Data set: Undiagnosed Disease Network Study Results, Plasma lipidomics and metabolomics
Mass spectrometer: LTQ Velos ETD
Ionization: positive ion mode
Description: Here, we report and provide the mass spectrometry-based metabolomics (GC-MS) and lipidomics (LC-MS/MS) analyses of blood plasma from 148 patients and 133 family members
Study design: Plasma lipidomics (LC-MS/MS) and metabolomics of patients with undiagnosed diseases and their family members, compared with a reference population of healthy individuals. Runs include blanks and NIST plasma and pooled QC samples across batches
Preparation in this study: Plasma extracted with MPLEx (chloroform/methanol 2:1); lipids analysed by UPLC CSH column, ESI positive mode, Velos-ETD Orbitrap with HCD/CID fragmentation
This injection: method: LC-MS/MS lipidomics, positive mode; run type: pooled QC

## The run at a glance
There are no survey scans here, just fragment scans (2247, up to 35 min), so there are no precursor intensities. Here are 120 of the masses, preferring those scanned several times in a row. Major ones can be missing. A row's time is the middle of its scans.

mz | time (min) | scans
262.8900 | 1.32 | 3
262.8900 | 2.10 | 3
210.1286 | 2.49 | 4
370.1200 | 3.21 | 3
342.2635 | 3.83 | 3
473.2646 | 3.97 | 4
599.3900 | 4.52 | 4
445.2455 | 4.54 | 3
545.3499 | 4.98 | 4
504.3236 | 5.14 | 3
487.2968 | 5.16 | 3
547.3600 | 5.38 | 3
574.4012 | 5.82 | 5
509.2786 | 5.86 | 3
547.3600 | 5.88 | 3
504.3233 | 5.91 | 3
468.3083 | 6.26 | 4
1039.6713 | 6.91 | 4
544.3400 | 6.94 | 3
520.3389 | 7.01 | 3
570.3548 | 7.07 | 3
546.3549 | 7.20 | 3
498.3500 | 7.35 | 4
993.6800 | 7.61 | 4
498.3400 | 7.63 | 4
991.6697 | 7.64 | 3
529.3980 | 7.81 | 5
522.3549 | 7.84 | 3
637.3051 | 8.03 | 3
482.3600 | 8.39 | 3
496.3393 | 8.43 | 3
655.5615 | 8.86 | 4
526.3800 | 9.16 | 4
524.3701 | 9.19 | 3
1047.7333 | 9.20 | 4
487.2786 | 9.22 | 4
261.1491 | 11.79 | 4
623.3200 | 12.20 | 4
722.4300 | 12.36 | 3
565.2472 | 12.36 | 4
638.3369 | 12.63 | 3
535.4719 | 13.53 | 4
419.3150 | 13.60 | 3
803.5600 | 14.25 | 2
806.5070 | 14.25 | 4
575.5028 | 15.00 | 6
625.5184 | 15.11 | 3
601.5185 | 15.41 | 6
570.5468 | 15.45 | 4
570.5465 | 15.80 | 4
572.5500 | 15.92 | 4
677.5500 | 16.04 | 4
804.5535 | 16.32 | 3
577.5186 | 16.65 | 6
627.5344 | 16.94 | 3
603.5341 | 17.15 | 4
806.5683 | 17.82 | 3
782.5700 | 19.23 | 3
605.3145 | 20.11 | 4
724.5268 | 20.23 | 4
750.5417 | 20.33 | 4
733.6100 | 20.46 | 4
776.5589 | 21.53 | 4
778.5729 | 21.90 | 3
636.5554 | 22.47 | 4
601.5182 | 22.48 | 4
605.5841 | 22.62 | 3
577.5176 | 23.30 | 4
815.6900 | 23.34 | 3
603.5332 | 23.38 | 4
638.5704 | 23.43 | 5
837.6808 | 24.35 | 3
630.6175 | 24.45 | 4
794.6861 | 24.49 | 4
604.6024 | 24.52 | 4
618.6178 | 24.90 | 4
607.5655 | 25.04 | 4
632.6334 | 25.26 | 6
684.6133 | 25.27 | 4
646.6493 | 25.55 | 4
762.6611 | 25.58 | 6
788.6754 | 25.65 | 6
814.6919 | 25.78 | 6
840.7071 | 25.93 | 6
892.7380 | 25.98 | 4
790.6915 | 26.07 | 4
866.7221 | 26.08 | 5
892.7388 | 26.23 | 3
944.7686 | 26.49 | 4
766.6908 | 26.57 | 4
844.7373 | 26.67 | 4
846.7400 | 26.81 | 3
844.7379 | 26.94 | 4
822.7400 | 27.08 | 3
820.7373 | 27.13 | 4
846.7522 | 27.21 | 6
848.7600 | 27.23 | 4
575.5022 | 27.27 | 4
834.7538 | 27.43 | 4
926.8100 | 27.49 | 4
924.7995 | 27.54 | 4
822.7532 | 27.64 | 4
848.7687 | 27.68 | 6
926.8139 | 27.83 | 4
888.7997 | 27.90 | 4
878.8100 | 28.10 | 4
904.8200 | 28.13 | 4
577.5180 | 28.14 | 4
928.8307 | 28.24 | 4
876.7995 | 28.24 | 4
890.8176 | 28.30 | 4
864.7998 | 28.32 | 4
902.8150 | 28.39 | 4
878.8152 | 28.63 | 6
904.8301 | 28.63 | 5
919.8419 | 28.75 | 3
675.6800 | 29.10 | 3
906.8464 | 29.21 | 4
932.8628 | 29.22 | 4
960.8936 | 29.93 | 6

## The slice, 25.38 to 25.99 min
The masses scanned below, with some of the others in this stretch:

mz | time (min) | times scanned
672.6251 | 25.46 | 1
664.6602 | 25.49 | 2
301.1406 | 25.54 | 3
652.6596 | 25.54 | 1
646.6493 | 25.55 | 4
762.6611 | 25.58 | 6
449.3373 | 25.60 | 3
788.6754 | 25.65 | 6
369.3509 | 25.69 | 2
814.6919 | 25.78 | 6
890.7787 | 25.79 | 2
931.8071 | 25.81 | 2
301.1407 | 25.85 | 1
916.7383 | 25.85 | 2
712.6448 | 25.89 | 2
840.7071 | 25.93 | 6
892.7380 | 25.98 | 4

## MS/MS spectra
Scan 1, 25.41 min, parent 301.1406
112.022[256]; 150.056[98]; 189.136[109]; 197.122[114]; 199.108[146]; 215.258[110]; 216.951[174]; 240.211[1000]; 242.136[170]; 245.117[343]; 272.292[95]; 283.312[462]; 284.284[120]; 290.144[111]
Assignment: Best ion formula, uncertain: C16H22NaO4+. A better scan would help confirm this. Much of the strong signal is not assigned to this ion.

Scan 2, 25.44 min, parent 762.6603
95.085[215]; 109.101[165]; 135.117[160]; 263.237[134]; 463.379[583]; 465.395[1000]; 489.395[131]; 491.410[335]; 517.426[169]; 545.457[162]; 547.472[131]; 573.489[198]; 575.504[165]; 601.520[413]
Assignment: triacylglycerol; TG 44:3; C47H84O6; [M+NH4]+. Sum composition; the individual chains are not resolved.
Annotated peaks: 601.520: C39H69O4+; 575.504: C37H67O4+; 573.489: C37H65O4+; 547.472: C35H63O4+; 545.457: C35H61O4+; 517.426: C33H57O4+; 491.410: C31H55O4+; 489.395: C31H53O4+; 465.395: C29H53O4+; 463.379: C29H51O4+; 263.237: C18H31O+; 135.117: C10H15+; 109.101: C8H13+; 95.085: C7H11+

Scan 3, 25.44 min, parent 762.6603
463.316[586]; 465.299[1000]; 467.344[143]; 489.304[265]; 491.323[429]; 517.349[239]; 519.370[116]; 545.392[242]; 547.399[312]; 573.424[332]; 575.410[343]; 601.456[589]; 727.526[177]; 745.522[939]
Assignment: The ion is C47H88NO6+. A better scan would help confirm this. Much of the strong signal is not assigned to this ion.

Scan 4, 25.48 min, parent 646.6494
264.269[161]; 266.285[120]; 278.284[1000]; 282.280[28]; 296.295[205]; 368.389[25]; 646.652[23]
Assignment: The ion is C43H84NO2+. Likely class: Sphingolipids.
Annotated peaks: 646.652: C43H84NO2+ precursor; 296.295: C19H38NO+; 278.284: C19H36N+; 266.285: C18H36N+; 264.269: C18H34N+

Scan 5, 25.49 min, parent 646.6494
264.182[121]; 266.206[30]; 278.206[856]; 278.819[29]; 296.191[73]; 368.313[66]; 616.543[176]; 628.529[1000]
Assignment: The ion is C43H84NO2+. A better scan would help confirm this. Much of the strong signal is not assigned to this ion.

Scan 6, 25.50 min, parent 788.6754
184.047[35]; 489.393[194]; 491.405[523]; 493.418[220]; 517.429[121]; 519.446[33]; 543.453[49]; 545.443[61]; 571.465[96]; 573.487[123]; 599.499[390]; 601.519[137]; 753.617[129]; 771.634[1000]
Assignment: Best ion formula, uncertain: C49H90NO6+. A better scan would help confirm this.

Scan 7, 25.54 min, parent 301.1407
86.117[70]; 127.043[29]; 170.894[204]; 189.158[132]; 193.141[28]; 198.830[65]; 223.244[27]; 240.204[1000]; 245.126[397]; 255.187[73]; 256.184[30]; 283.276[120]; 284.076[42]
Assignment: Best ion formula, uncertain: C16H22NaO4+. A better scan would help confirm this. Much of the strong signal is not assigned to this ion.

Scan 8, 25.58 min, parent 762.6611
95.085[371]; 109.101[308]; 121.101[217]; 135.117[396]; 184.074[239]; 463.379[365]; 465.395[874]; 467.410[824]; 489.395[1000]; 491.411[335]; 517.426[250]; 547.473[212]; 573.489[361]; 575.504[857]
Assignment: triacylglycerol; TG 44:3; C47H84O6; [M+NH4]+.
Annotated peaks: 575.504: C37H67O4+; 573.489: C37H65O4+; 547.473: C35H63O4+; 517.426: C33H57O4+; 491.411: C31H55O4+; 489.395: C31H53O4+; 467.410: C29H55O4+; 465.395: C29H53O4+; 463.379: C29H51O4+; 135.117: C10H15+; 121.101: C9H13+; 109.101: C8H13+; 95.085: C7H11+

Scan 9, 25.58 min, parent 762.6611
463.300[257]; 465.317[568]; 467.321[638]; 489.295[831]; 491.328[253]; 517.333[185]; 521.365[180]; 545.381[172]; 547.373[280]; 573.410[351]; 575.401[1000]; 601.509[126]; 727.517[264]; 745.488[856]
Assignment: The ion is C47H88NO6+. A better scan would help confirm this. Much of the strong signal is not assigned to this ion.

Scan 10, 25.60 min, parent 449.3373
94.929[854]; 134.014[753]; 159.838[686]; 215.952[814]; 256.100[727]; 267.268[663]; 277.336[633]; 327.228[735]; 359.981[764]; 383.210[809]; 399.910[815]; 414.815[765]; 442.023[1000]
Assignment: Best ion formula, uncertain: C26H45N2O4+. A better scan would help confirm this.

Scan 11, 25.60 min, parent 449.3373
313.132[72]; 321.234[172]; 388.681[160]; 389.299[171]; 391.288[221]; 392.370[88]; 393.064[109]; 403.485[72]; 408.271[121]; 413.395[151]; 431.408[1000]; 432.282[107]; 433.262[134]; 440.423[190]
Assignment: Best ion formula, uncertain: C26H45N2O4+. A better scan would help confirm this. Much of the strong signal is not assigned to this ion.

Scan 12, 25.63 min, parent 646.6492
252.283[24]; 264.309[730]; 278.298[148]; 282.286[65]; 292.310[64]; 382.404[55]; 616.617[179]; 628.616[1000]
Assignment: Tentatively the lipid Cer 43:1;O2 (C43H85NO3, [M+H-H2O]+).
Annotated peaks: 628.616: C43H80O2+•; 382.404: C25H52NO+

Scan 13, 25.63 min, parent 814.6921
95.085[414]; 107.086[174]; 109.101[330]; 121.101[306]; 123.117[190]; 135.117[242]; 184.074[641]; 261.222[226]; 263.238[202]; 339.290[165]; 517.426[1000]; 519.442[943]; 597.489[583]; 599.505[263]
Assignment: triacylglycerol; TG 48:5; C51H88O6; [M+NH4]+.
Annotated peaks: 599.505: C39H67O4+; 597.489: C39H65O4+; 519.442: C33H59O4+; 517.426: C33H57O4+; 339.290: C21H39O3+; 263.238: C18H31O+; 261.222: C18H29O+; 135.117: C10H15+; 123.117: C9H15+; 121.101: C9H13+; 109.101: C8H13+; 107.086: C8H11+; 95.085: C7H11+

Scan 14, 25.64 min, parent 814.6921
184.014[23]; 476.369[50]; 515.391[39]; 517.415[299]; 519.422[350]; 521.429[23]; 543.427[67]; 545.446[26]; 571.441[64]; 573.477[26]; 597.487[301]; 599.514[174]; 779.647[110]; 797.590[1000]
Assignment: Best ion formula, uncertain: C51H92NO6+. Much of the strong signal is not assigned to this ion.

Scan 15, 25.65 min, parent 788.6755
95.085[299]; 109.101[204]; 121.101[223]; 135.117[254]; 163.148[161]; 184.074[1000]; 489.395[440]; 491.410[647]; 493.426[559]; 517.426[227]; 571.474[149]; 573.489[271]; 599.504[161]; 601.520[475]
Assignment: Lipid: TG 46:4 (C49H86O6, [M+NH4]+). Sum composition; the individual chains are not resolved.
Annotated peaks: 601.520: C39H69O4+; 599.504: C39H67O4+; 573.489: C37H65O4+; 571.474: C37H63O4+; 517.426: C33H57O4+; 493.426: C31H57O4+; 491.410: C31H55O4+; 489.395: C31H53O4+; 163.148: C12H19+; 135.117: C10H15+; 121.101: C9H13+; 109.101: C8H13+; 95.085: C7H11+

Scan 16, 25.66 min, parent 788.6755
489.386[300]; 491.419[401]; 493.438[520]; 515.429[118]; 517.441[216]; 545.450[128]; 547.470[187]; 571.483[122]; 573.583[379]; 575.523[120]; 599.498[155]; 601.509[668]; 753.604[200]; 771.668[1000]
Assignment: Best ion formula, uncertain: C49H90NO6+.

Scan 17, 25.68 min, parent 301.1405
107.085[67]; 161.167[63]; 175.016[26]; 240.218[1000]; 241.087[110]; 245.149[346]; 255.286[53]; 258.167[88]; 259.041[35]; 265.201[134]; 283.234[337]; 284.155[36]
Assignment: Best ion formula, uncertain: C16H22NaO4+. A better scan would help confirm this. Much of the strong signal is not assigned to this ion.

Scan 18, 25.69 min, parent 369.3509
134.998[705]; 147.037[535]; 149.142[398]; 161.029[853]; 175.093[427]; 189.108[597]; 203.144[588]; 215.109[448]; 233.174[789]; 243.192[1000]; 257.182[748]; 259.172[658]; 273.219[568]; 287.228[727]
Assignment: The ion is C27H45+. A better scan would help confirm this. Much of the strong signal is not assigned to this ion.

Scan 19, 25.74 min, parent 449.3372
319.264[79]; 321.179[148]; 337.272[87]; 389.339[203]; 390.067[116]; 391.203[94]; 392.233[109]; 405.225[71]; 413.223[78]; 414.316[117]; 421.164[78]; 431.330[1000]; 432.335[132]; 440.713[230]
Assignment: Best ion formula, uncertain: C26H45N2O4+.

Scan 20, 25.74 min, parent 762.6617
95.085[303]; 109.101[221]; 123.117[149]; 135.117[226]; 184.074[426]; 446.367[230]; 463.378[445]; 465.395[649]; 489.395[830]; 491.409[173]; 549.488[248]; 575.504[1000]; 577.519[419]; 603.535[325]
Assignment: triacylglycerol; TG 44:3; C47H84O6; [M+NH4]+.
Annotated peaks: 603.535: C39H71O4+; 577.519: C37H69O4+; 575.504: C37H67O4+; 549.488: C35H65O4+; 491.409: C31H55O4+; 489.395: C31H53O4+; 465.395: C29H53O4+; 463.378: C29H51O4+; 135.117: C10H15+; 123.117: C9H15+; 109.101: C8H13+; 95.085: C7H11+

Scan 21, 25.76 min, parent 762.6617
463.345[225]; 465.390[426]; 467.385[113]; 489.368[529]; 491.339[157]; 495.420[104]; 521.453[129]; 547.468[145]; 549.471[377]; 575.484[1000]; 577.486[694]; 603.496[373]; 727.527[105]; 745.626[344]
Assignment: Best ion formula, uncertain: C47H88NO6+. A better scan would help confirm this.

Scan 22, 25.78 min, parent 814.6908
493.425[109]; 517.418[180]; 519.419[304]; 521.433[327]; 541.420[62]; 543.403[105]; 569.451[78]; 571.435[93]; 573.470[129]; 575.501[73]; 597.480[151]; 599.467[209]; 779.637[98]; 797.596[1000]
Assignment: Best ion formula, uncertain: C51H92NO6+. A better scan would help confirm this. Much of the strong signal is not assigned to this ion.

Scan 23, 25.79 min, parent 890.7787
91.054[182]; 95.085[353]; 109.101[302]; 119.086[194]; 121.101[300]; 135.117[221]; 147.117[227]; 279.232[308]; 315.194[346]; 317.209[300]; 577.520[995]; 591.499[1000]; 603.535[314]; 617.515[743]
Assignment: Best ion formula, uncertain: C55H104NO7+.
Annotated peaks: 617.515: C39H69O5+; 603.535: C39H71O4+; 591.499: C37H67O5+; 577.520: C37H69O4+; 279.232: C18H31O2+; 147.117: C11H15+; 135.117: C10H15+; 121.101: C9H13+; 119.086: C9H11+; 109.101: C8H13+; 95.085: C7H11+; 91.054: C7H7+

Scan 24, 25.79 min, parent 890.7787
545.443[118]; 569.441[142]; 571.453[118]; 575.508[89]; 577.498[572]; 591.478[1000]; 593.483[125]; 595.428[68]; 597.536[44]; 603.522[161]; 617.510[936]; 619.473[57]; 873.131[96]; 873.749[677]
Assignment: Best ion formula, uncertain: C55H104NO7+. A better scan would help confirm this.

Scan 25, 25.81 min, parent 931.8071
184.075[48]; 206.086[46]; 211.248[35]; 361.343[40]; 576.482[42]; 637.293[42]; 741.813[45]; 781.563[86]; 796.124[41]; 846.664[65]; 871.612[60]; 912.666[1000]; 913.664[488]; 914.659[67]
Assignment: Best ion formula, uncertain: C57H107N2O7+. This ion alone may not settle the call.

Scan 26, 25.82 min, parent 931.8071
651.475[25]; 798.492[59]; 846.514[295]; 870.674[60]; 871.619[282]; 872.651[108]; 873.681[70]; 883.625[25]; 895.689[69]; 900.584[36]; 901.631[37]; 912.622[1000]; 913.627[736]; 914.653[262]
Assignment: Best ion formula, uncertain: C57H107N2O7+. This ion alone may not settle the call.

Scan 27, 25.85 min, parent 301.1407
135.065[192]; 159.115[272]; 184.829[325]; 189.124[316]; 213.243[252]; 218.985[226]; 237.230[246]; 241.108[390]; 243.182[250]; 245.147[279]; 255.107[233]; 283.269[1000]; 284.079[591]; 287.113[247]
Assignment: Best ion formula, uncertain: C16H22NaO4+. A better scan would help confirm this. Much of the strong signal is not assigned to this ion.

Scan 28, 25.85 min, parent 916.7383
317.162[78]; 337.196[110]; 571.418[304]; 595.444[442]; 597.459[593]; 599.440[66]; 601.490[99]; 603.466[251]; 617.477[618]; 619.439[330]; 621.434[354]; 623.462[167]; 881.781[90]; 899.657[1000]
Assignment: Best ion formula, uncertain: C59H98NO6+.

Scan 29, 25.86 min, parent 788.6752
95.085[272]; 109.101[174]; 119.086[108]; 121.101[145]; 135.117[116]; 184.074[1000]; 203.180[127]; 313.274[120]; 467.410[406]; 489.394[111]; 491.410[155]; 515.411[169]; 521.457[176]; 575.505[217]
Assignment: Level 3: TG 46:4 | C49H86O6 | [M+NH4]+.
Annotated peaks: 575.505: C37H67O4+; 521.457: C33H61O4+; 515.411: C33H55O4+; 491.410: C31H55O4+; 489.394: C31H53O4+; 467.410: C29H55O4+; 313.274: C19H37O3+; 203.180: C15H23+; 135.117: C10H15+; 121.101: C9H13+; 119.086: C9H11+; 109.101: C8H13+; 95.085: C7H11+

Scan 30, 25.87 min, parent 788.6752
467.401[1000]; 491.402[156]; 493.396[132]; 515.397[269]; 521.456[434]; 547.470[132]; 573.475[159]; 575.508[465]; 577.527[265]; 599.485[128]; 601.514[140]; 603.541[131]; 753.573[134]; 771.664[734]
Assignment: Best ion formula, uncertain: C49H90NO6+.

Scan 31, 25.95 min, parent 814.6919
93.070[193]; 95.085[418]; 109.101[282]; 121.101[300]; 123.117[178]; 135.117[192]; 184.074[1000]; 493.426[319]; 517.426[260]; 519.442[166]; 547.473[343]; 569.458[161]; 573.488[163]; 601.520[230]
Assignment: Level 3: TG 48:5 | C51H88O6 | [M+NH4]+.
Annotated peaks: 601.520: C39H69O4+; 573.488: C37H65O4+; 569.458: C37H61O4+; 547.473: C35H63O4+; 519.442: C33H59O4+; 517.426: C33H57O4+; 493.426: C31H57O4+; 135.117: C10H15+; 123.117: C9H15+; 121.101: C9H13+; 109.101: C8H13+; 95.085: C7H11+; 93.070: C7H9+

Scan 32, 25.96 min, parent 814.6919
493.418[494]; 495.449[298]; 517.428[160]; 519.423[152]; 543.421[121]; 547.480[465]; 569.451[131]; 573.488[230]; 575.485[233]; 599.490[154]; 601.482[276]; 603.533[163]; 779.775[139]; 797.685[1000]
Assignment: Best ion formula, uncertain: C51H92NO6+.

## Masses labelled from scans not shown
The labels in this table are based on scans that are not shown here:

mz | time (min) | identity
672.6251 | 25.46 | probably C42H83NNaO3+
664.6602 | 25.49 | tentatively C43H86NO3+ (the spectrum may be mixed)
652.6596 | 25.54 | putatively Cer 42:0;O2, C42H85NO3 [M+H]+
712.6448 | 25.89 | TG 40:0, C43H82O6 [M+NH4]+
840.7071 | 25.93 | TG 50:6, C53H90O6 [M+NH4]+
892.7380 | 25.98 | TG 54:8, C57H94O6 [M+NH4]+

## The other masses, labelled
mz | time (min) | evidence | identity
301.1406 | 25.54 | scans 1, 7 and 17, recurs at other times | tentatively C16H22NaO4+ (the spectrum may be mixed) (perhaps background, or a peak's tail)
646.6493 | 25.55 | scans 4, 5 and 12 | tentatively Cer 43:1;O2, C43H85NO3 [M+H-H2O]+
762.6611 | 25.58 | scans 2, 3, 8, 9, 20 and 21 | TG 44:3, C47H84O6 [M+NH4]+
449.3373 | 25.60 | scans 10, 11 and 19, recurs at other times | tentatively C26H45N2O4+ (perhaps background, or a peak's tail)
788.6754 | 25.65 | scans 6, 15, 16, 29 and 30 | TG 46:4, C49H86O6 [M+NH4]+
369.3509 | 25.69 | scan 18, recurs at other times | probably C27H45+ (the spectrum may be mixed) (perhaps background, or a peak's tail)
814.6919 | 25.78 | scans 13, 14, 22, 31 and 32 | TG 48:5, C51H88O6 [M+NH4]+
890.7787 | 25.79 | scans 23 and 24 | tentatively C55H104NO7+
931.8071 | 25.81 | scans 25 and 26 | tentatively C57H107N2O7+
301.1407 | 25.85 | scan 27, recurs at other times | tentatively C16H22NaO4+ (the spectrum may be mixed) (perhaps background, or a peak's tail)
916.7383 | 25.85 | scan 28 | tentatively C59H98NO6+